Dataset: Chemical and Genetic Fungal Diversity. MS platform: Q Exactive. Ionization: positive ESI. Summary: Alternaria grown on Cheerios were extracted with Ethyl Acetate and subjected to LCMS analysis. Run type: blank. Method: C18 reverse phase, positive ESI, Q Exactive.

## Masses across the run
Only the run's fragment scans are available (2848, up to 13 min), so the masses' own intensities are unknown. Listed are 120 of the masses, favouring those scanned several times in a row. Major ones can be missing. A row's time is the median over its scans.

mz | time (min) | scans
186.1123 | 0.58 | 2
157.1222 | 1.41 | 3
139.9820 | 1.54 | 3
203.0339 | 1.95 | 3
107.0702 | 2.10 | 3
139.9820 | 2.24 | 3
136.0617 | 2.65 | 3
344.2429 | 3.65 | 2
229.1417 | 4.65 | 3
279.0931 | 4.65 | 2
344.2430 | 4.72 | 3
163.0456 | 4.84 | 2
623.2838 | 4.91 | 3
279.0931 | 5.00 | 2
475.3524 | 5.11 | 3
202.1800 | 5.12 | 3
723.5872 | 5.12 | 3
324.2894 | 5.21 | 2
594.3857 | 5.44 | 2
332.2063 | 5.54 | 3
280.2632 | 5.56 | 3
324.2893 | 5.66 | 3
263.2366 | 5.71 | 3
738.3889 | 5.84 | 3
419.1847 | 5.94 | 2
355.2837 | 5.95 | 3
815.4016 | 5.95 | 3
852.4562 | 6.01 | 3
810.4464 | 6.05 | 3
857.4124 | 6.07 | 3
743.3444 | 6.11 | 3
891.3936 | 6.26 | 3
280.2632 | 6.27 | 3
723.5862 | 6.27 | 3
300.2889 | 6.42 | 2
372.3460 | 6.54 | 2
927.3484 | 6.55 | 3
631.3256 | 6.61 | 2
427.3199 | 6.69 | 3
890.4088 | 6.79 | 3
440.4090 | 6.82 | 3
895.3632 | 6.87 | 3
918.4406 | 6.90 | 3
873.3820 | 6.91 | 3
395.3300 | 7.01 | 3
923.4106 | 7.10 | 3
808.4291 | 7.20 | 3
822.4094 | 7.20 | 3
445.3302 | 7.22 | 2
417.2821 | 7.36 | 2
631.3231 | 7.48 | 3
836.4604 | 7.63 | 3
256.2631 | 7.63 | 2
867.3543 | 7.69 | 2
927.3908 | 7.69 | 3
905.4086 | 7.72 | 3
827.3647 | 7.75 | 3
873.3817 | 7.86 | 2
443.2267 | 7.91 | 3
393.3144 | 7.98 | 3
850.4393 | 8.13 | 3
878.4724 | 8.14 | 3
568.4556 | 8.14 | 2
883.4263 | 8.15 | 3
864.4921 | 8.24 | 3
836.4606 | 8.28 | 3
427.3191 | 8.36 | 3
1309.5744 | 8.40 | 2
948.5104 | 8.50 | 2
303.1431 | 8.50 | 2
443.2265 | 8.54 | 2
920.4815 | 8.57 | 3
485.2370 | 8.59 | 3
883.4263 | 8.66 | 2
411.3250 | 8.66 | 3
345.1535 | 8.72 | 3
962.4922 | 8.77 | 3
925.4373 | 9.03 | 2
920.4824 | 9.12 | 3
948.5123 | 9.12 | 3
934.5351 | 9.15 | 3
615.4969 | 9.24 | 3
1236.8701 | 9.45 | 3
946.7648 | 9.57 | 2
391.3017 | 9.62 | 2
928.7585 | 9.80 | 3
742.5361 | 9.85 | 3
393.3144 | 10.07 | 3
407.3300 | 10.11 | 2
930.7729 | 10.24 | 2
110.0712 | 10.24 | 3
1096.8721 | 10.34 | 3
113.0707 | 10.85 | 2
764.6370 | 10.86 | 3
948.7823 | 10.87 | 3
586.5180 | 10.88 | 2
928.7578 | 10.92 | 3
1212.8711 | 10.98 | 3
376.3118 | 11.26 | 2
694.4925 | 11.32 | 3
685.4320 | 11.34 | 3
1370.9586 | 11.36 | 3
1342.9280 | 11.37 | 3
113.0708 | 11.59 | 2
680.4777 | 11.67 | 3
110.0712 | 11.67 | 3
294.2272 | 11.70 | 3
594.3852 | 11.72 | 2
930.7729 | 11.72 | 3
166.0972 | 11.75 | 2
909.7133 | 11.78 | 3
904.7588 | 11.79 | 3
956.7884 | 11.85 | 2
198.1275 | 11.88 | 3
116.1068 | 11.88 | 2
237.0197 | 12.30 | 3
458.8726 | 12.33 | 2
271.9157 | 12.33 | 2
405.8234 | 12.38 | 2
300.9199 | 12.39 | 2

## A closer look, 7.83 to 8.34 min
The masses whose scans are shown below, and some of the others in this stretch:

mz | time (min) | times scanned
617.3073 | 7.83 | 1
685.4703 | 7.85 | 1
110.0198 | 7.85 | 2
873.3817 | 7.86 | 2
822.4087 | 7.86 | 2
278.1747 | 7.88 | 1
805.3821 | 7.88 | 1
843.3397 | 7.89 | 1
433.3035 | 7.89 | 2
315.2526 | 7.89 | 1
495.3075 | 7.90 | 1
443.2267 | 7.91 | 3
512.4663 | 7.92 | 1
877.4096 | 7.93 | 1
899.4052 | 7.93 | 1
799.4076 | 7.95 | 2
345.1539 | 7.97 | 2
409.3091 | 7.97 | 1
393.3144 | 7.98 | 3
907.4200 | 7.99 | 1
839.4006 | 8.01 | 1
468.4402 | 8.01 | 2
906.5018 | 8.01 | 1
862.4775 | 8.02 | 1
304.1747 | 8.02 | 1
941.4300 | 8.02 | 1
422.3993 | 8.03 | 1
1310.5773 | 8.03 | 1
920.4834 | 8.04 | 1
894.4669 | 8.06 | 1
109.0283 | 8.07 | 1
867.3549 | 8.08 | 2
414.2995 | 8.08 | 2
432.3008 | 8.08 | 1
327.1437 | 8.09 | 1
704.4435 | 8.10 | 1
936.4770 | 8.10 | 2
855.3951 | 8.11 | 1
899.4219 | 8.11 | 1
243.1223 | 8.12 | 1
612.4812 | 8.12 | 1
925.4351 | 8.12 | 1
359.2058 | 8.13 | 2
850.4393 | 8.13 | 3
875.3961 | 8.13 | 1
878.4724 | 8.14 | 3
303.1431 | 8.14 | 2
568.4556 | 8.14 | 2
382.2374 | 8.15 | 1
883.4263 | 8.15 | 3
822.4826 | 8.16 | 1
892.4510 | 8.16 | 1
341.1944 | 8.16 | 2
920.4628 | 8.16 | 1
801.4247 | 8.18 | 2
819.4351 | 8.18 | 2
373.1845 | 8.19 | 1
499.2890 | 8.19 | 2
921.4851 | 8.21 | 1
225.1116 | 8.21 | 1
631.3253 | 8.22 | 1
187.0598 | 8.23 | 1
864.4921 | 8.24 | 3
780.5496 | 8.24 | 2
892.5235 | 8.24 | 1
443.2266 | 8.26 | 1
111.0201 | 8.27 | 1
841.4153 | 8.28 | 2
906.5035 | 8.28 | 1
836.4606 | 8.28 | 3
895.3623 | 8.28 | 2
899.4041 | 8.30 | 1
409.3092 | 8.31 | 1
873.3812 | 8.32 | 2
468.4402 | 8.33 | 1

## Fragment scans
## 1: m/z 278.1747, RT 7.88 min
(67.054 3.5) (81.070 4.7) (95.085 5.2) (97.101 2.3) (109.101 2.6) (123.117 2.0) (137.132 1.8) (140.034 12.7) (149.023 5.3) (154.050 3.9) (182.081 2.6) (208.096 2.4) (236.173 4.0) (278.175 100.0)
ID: C16H24NO3+; most likely C16H23NO3 as [M+H]+. No structure assigned.
Fragment ions: 67.054 C5H7+ | 81.070 C6H9+ | 95.085 C7H11+ | 97.101 C7H13+ | 109.101 C8H13+ | 123.117 C9H15+ | 137.132 C10H17+ | 140.034 C6H6NO3+ | 149.023 C8H5O3+ | 154.050 C7H8NO3+ | 182.081 C9H12NO3+ (C7H12 lost) | 208.096 C11H14NO3+ (C5H10 lost) | 278.175 C16H24NO3+ precursor
Chance of each structure for C16H23NO3 [M+H]+: Cordypyridone B, C=CC1(C)CC(C)CC(C)C1c1c(O)ccn(O)c1=O 33% | CC1CC(C)C2c3c(ccn(O)c3=O)OC(C)C2(C)C1 16% | C=CCC1CC(C)CC(C)C1c1c(O)ccn(O)c1=O 12% | Hypocrellutin A, CC1CC(C)C2c3c(ccn(O)c3=O)OC(C)(C1)C2C 10% | something else 29%

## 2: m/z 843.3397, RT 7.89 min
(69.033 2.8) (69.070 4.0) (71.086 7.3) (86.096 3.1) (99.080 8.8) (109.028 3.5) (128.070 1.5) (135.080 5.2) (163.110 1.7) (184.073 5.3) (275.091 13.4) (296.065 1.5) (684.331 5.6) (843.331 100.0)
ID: By mass alone: 128.070 C6H10NO2+, 109.028 C6H5O2+, 99.080 C6H11O+, 86.096 C5H12N+, 71.086 C5H11+, 69.070 C5H9+, 69.033 C4H5O+.

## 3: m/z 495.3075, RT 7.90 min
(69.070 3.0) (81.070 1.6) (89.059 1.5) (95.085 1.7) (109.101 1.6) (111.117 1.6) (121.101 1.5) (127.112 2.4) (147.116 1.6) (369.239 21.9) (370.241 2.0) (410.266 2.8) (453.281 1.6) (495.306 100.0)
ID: Tentative composition C29H44NaO5+. This ion alone may not settle the call.
Fragment ions: 69.070 C5H9+ | 81.070 C6H9+ | 95.085 C7H11+ | 109.101 C8H13+ | 111.117 C8H15+ | 121.101 C9H13+ | 127.112 C8H15O+ | 147.116 C11H15+ | 369.239 C22H34NaO3+ | 495.306 C29H44NaO5+ precursor

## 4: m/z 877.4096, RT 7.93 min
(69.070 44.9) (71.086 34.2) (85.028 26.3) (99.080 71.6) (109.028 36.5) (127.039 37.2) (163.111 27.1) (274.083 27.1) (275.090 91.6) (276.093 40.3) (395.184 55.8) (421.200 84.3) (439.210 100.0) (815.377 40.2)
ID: The ion at 439.210 would be the monomer if this is a proton-bound dimer. By mass alone: 163.111 C11H15O+, 127.039 C6H7O3+, 109.028 C6H5O2+, 99.080 C6H11O+, 85.028 C4H5O2+, 71.086 C5H11+, 69.070 C5H9+.

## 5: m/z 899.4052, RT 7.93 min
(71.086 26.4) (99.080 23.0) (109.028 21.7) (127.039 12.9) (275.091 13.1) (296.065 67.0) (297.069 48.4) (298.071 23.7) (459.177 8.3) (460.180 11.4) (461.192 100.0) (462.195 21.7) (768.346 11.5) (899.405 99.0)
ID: Tentative composition C42H68KO18+. This ion alone may not settle the call.
Fragment ions: 71.086 C5H11+ | 99.080 C6H11O+ | 109.028 C6H5O2+ | 127.039 C6H7O3+ | 275.091 C15H15O5+ | 296.065 C12H17KO6+• | 459.177 C23H32KO7+ | 461.192 C23H34KO7+ | 768.346 C40H57KO12+• | 899.405 C42H68KO18+ precursor

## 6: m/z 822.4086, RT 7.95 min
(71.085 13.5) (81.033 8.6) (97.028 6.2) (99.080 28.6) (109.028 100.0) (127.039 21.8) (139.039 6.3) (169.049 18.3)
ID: C38H64NO18+; most likely C38H60O18 as [M+NH4]+. No structure assigned.
Fragment ions: 71.085 C5H11+ | 81.033 C5H5O+ | 97.028 C5H5O2+ | 99.080 C6H11O+ | 109.028 C6H5O2+ | 127.039 C6H7O3+ | 139.039 C7H7O3+ | 169.049 C8H9O4+

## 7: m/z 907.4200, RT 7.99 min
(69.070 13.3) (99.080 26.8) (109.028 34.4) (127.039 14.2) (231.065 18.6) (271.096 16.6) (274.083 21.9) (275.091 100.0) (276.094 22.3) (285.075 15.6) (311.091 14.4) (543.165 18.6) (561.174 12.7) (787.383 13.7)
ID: By mass alone: 127.039 C6H7O3+, 109.028 C6H5O2+, 99.080 C6H11O+, 69.070 C5H9+.

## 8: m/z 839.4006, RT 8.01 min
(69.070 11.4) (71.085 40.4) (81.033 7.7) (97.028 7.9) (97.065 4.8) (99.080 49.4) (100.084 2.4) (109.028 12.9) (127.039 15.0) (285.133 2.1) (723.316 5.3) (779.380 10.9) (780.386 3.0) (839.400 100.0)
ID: C40H64NaO17+; most likely C40H64O17 as [M+Na]+. No structure assigned. This ion alone may not settle the call.
Fragment ions: 69.070 C5H9+ | 71.085 C5H11+ | 81.033 C5H5O+ | 97.028 C5H5O2+ | 97.065 C6H9O+ | 99.080 C6H11O+ | 109.028 C6H5O2+ | 127.039 C6H7O3+ | 285.133 C14H21O6+ | 723.316 C34H52NaO15+ | 779.380 C38H60NaO15+ (C2H4O2 lost) | 839.400 C40H64NaO17+ precursor

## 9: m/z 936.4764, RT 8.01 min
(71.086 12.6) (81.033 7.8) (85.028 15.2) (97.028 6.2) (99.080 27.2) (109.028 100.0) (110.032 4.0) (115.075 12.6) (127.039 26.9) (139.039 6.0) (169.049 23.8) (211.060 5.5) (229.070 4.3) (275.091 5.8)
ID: Tentative composition C44H74NO20+.
Fragment ions: 71.086 C5H11+ | 81.033 C5H5O+ | 85.028 C4H5O2+ | 97.028 C5H5O2+ | 99.080 C6H11O+ | 109.028 C6H5O2+ | 115.075 C6H11O2+ | 127.039 C6H7O3+ | 139.039 C7H7O3+ | 169.049 C8H9O4+ | 211.060 C10H11O5+ | 229.070 C10H13O6+ | 275.091 C15H15O5+

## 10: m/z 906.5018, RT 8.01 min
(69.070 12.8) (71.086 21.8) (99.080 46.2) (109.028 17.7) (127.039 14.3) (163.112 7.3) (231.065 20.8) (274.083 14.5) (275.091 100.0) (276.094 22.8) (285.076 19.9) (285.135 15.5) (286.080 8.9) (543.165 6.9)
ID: By mass alone: 163.112 C11H15O+, 127.039 C6H7O3+, 109.028 C6H5O2+, 99.080 C6H11O+, 71.086 C5H11+, 69.070 C5H9+.

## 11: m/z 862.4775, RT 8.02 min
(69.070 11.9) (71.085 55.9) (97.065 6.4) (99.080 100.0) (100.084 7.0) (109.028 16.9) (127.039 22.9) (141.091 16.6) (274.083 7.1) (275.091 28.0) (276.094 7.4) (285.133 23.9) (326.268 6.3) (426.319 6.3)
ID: Tentative composition C42H72NO17+.
Fragment ions: 69.070 C5H9+ | 71.085 C5H11+ | 97.065 C6H9O+ | 99.080 C6H11O+ | 109.028 C6H5O2+ | 127.039 C6H7O3+ | 141.091 C8H13O2+ | 275.091 C15H15O5+ | 285.133 C14H21O6+ | 326.268 C19H36NO3+

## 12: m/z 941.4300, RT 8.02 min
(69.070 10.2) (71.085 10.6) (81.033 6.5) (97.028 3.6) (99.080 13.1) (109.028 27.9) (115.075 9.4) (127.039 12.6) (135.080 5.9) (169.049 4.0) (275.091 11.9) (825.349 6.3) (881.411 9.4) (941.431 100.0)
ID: Mass differences fit C2H4O2 to 881.411. By mass alone: 169.049 C8H9O4+, 135.080 C9H11O+, 127.039 C6H7O3+, 115.075 C6H11O2+, 109.028 C6H5O2+, 99.080 C6H11O+, 97.028 C5H5O2+, 81.033 C5H5O+, 71.085 C5H11+, 69.070 C5H9+.

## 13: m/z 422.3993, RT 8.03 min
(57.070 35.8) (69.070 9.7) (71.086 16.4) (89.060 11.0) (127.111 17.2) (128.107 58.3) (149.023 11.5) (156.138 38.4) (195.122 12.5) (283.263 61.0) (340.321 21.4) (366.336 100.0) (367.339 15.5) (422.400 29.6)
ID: Tentative composition C27H52NO2+.
Fragment ions: 57.070 C4H9+ | 69.070 C5H9+ | 71.086 C5H11+ | 127.111 C8H15O+ | 128.107 C7H14NO+ | 156.138 C9H18NO+ | 283.263 C18H35O2+ | 340.321 C21H42NO2+ (C6H10 lost) | 366.336 C23H44NO2+ (C4H8 lost) | 422.400 C27H52NO2+ precursor

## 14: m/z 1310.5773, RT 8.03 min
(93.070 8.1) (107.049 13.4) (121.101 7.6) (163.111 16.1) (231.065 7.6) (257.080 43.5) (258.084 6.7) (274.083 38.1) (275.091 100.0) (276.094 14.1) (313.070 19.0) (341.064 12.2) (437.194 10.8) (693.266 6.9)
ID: By mass alone: 163.111 C11H15O+, 121.101 C9H13+, 107.049 C7H7O+, 93.070 C7H9+.

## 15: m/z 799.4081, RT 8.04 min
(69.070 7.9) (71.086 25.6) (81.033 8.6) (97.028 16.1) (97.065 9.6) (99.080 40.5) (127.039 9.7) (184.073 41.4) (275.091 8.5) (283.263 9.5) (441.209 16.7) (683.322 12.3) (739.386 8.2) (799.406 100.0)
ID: Mass differences fit C2H4O2 to 739.386. By mass alone: 127.039 C6H7O3+, 99.080 C6H11O+, 97.065 C6H9O+, 97.028 C5H5O2+, 81.033 C5H5O+, 71.086 C5H11+, 69.070 C5H9+.

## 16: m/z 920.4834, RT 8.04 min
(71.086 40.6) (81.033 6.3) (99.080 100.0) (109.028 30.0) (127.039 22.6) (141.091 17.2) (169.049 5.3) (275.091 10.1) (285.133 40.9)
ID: C44H74NO19+; most likely C44H70O19 as [M+NH4]+. No structure assigned.
Fragment ions: 71.086 C5H11+ | 81.033 C5H5O+ | 99.080 C6H11O+ | 109.028 C6H5O2+ | 127.039 C6H7O3+ | 141.091 C8H13O2+ | 169.049 C8H9O4+ | 275.091 C15H15O5+ | 285.133 C14H21O6+

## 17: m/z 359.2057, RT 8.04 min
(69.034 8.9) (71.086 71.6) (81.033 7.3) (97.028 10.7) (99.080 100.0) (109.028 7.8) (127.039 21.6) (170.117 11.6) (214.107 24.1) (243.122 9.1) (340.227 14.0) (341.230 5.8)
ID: Ion formula C18H31O7+; adduct and structure open. This scan alone may not settle the call.
Fragment ions: 69.034 C4H5O+ | 71.086 C5H11+ | 81.033 C5H5O+ | 97.028 C5H5O2+ | 99.080 C6H11O+ | 109.028 C6H5O2+ | 127.039 C6H7O3+ | 243.122 C12H19O5+

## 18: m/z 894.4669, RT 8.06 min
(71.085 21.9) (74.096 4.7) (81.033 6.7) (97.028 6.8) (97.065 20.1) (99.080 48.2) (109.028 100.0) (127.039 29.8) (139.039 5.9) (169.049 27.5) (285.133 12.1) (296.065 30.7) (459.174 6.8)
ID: Tentative composition C42H72NO19+.
Fragment ions: 71.085 C5H11+ | 81.033 C5H5O+ | 97.028 C5H5O2+ | 97.065 C6H9O+ | 99.080 C6H11O+ | 109.028 C6H5O2+ | 127.039 C6H7O3+ | 139.039 C7H7O3+ | 169.049 C8H9O4+ | 285.133 C14H21O6+ | 459.174 C35H23O+

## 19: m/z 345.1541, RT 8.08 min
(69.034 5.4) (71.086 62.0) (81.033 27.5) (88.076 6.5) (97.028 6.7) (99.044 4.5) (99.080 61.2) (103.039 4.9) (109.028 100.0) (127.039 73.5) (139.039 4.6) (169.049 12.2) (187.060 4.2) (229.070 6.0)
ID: Tentative composition C16H25O8+.
Fragment ions: 69.034 C4H5O+ | 71.086 C5H11+ | 81.033 C5H5O+ | 97.028 C5H5O2+ | 99.044 C5H7O2+ | 99.080 C6H11O+ | 103.039 C4H7O3+ | 109.028 C6H5O2+ | 127.039 C6H7O3+ | 139.039 C7H7O3+ | 169.049 C8H9O4+ | 187.060 C8H11O5+ | 229.070 C10H13O6+

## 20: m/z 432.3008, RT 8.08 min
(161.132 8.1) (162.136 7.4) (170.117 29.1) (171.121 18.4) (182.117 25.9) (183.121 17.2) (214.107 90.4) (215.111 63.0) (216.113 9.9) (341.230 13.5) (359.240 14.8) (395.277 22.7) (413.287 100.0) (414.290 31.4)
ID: By mass alone: 170.117 C9H16NO2+, 161.132 C12H17+.

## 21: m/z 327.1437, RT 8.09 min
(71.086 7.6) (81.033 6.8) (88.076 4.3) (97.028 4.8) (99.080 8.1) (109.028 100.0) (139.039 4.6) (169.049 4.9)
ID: Ion formula C16H23O7+; adduct and structure open. This scan alone may not settle the call.
Fragment ions: 71.086 C5H11+ | 81.033 C5H5O+ | 97.028 C5H5O2+ | 99.080 C6H11O+ | 109.028 C6H5O2+ | 139.039 C7H7O3+ | 169.049 C8H9O4+

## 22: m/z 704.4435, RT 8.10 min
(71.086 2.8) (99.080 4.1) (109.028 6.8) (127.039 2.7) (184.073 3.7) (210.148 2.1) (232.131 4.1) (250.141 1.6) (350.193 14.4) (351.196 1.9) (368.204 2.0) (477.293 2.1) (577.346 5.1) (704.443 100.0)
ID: [M+Na]+ of C36H63N3O9; a weak lead is Enniatin A, CCC(C)C1C(=O)OC(C(C)C)C(=O)N(C)C(C(C)CC)C(=O)OC(C(C)C)C(=O)N(C)C(C(C)CC)C(=O)OC(C(C)C)C(=O)N1C or something close to it.
Fragment ions: 71.086 C5H11+ | 99.080 C6H11O+ | 109.028 C6H5O2+ | 127.039 C6H7O3+ | 210.148 C12H20NO2+ | 232.131 C12H19NNaO2+ | 250.141 C12H21NNaO3+ | 350.193 C17H29NNaO5+ | 368.204 C17H31NNaO6+ | 704.443 C36H63N3NaO9+ precursor

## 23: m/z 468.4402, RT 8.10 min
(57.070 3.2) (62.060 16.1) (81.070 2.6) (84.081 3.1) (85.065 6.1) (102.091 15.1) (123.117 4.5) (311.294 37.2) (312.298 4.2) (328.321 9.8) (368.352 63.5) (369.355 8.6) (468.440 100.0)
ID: [M+H]+ of C29H57NO3; probably CCCCCCCCCCCCCCCCCC(=O)OCCN1C(C)(C)CC(O)CC1(C)C or a near isomer.
Fragment ions: 57.070 C4H9+ | 62.060 C2H8NO+ | 81.070 C6H9+ | 84.081 C5H10N+ | 85.065 C5H9O+ | 102.091 C5H12NO+ | 123.117 C9H15+ | 311.294 C20H39O2+ | 328.321 C20H42NO2+ | 368.352 C23H46NO2+ | 468.440 C29H58NO3+ precursor

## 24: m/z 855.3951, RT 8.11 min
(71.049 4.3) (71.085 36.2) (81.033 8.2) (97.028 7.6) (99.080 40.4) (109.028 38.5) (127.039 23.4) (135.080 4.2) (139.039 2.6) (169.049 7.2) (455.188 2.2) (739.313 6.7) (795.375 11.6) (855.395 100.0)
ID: Mass differences fit C2H4O2 to 795.375. By mass alone: 139.039 C7H7O3+, 135.080 C9H11O+, 127.039 C6H7O3+, 109.028 C6H5O2+, 99.080 C6H11O+, 97.028 C5H5O2+, 81.033 C5H5O+, 71.085 C5H11+, 71.049 C4H7O+.

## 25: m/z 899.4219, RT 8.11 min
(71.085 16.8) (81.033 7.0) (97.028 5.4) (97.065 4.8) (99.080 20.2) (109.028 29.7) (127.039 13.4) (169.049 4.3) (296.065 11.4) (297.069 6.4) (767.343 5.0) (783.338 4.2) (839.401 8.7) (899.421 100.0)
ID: Tentative composition C42H68NaO19+.
Fragment ions: 71.085 C5H11+ | 81.033 C5H5O+ | 97.028 C5H5O2+ | 97.065 C6H9O+ | 99.080 C6H11O+ | 109.028 C6H5O2+ | 127.039 C6H7O3+ | 169.049 C8H9O4+ | 296.065 C15H13NaO5+• | 767.343 C36H56NaO16+ | 783.338 C36H56NaO17+ | 839.401 C40H64NaO17+ (C2H4O2 lost) | 899.421 C42H68NaO19+ precursor

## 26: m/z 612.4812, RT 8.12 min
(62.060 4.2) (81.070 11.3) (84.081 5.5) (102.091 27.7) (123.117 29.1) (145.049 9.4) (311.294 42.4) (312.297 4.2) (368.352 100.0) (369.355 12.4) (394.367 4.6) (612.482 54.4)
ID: Tentative composition C35H66NO7+.
Fragment ions: 62.060 C2H8NO+ | 81.070 C6H9+ | 84.081 C5H10N+ | 102.091 C5H12NO+ | 123.117 C9H15+ | 145.049 C6H9O4+ | 311.294 C20H39O2+ | 368.352 C23H46NO2+ | 394.367 C25H48NO2+ | 612.482 C35H66NO7+ precursor
Chance of each structure for C35H65NO7 [M+H]+: CCCCCCCCCCCCCCCCCC(=O)OCCN1C(C)(C)CC(OC(=O)CCC(=O)OCCO)CC1(C)C (in silico) 20% | something else 80%

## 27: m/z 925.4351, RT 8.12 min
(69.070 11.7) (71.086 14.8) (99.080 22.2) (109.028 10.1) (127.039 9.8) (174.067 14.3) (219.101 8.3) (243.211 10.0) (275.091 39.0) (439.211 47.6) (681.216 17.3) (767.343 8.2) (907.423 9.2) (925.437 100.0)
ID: Tentative composition C44H70NaO19+. This ion alone may not settle the call.
Fragment ions: 69.070 C5H9+ | 71.086 C5H11+ | 99.080 C6H11O+ | 109.028 C6H5O2+ | 127.039 C6H7O3+ | 174.067 C11H10O2+• | 219.101 C13H15O3+ | 243.211 C18H27+ | 275.091 C15H15O5+ | 439.211 C26H31O6+ | 767.343 C36H56NaO16+ | 925.437 C44H70NaO19+ precursor

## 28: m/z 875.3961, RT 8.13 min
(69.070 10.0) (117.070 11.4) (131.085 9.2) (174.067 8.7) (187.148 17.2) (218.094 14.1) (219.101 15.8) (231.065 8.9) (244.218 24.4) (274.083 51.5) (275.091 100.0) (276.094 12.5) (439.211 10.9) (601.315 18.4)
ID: By mass alone: 131.085 C10H11+, 117.070 C9H9+, 69.070 C5H9+.

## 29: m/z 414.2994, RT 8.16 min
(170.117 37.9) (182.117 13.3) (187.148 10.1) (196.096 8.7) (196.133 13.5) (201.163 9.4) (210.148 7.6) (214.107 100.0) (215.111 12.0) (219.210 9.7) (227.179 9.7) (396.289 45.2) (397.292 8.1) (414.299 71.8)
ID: C26H40NO3+; most likely C26H39NO3 as [M+H]+. No structure assigned.
Fragment ions: 170.117 C9H16NO2+ | 182.117 C10H16NO2+ | 187.148 C14H19+ | 196.096 C10H14NO3+ | 196.133 C11H18NO2+ | 201.163 C15H21+ | 210.148 C12H20NO2+ | 219.210 C16H27+ | 227.179 C17H23+ | 396.289 C26H38NO2+ (H2O lost) | 414.299 C26H40NO3+ precursor
Chance of each structure for C26H39NO3 [M+H]+: CC=C(C)C1C=CC2CC(C)CC(C)C2C1C(O)=C1C(=O)C(C(C)CC)N(C)C1=O 28% | Trichobotrysin E, CC=C(C)C1C(C)=CC2CCCC(C)C2C1C(O)=C1C(=O)C(C(C)CC)N(C)C1=O 17% | something else 55%

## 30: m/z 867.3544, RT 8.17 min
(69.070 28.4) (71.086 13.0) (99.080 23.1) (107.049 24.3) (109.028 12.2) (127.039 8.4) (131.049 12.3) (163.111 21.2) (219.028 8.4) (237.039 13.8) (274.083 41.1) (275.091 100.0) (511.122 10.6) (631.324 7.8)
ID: By mass alone: 163.111 C11H15O+, 127.039 C6H7O3+, 109.028 C6H5O2+, 107.049 C7H7O+, 99.080 C6H11O+, 71.086 C5H11+, 69.070 C5H9+.

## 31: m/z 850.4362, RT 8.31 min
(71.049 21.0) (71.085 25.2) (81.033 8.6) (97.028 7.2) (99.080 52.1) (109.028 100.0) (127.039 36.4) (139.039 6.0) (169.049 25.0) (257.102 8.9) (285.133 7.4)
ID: By mass alone: 169.049 C8H9O4+, 139.039 C7H7O3+, 127.039 C6H7O3+, 109.028 C6H5O2+, 99.080 C6H11O+, 97.028 C5H5O2+, 81.033 C5H5O+, 71.085 C5H11+, 71.049 C4H7O+.

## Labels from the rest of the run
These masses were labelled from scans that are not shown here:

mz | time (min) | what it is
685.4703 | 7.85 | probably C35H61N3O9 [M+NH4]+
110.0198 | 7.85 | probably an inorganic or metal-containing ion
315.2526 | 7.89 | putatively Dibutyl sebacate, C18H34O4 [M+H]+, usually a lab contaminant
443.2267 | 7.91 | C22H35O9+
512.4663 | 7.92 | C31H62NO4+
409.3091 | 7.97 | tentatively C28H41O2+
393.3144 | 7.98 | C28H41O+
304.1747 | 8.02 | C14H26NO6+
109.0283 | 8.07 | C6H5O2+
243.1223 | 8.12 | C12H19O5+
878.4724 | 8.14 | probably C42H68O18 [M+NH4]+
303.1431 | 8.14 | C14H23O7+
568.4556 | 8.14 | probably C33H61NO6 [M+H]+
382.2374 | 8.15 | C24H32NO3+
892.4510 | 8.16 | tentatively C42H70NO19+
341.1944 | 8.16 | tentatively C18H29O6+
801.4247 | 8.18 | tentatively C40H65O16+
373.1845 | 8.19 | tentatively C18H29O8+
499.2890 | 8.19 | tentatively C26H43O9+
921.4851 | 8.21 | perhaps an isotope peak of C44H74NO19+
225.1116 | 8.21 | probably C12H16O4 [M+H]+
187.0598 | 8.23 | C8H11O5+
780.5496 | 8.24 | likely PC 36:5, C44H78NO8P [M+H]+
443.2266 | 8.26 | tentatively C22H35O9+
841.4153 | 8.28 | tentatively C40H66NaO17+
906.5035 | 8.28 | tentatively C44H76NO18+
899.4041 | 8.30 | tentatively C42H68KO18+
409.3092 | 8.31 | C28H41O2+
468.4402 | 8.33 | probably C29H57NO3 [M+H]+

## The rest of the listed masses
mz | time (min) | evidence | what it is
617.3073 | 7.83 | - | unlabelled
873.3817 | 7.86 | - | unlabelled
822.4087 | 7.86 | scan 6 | probably C38H60O18 [M+NH4]+
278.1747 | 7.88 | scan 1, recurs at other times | probably C16H23NO3 [M+H]+ (perhaps background, or a peak's tail)
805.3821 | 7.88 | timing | probably [M+H]+ of the molecule that gives 822.4087 (C38H60O18)
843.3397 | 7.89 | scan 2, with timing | probably [M+K]+ of the molecule that gives 822.4087 (C38H60O18)
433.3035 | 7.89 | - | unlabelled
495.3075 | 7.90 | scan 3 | tentatively C29H44NaO5+
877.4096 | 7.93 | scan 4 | unlabelled
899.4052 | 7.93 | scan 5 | tentatively C42H68KO18+
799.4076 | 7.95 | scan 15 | unlabelled
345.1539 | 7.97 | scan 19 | tentatively C16H25O8+
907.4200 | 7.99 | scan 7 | unlabelled
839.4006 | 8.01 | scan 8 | probably C40H64O17 [M+Na]+
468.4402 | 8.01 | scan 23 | likely CCCCCCCCCCCCCCCCCC(=O)OCCN1C(C)(C)CC(O)CC1(C)C or an isomer, C29H57NO3 [M+H]+, usually a lab contaminant
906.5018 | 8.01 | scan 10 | unlabelled
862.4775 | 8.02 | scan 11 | tentatively C42H72NO17+
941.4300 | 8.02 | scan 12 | unlabelled
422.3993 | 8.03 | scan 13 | tentatively C27H52NO2+
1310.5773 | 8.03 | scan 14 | unlabelled
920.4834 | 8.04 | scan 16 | probably C44H70O19 [M+NH4]+
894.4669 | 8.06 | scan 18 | tentatively C42H72NO19+
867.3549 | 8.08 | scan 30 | unlabelled
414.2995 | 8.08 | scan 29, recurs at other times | probably C26H39NO3 [M+H]+ (perhaps background, or a peak's tail)
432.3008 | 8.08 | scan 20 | unlabelled
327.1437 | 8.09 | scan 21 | probably C16H23O7+
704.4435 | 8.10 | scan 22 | tentatively Enniatin A or an isomer, C36H63N3O9 [M+Na]+
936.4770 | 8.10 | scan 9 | tentatively C44H74NO20+
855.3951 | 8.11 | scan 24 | unlabelled
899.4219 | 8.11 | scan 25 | tentatively C42H68NaO19+
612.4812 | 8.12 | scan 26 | tentatively C35H66NO7+
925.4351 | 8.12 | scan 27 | tentatively C44H70NaO19+
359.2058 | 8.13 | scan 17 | probably C18H31O7+
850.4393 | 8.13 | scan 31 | unlabelled
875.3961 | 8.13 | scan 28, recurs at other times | unlabelled (perhaps background, or a peak's tail)
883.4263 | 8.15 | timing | probably [M+Na]+ of the molecule that gives 878.4724 (C42H68O18)
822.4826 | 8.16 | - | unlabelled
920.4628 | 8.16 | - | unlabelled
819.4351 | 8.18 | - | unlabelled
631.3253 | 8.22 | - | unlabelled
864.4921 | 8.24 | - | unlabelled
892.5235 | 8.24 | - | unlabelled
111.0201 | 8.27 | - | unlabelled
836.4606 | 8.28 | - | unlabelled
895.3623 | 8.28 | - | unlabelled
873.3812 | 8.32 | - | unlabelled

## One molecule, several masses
- At 7.86 min, 3 masses probably come from one molecule, C38H60O18: 822.4087 [M+NH4]+, 805.3821 [M+H]+ and 843.3397 [M+K]+.
- At 8.14 min, 2 masses probably come from one molecule, C42H68O18: 878.4724 [M+NH4]+ and 883.4263 [M+Na]+.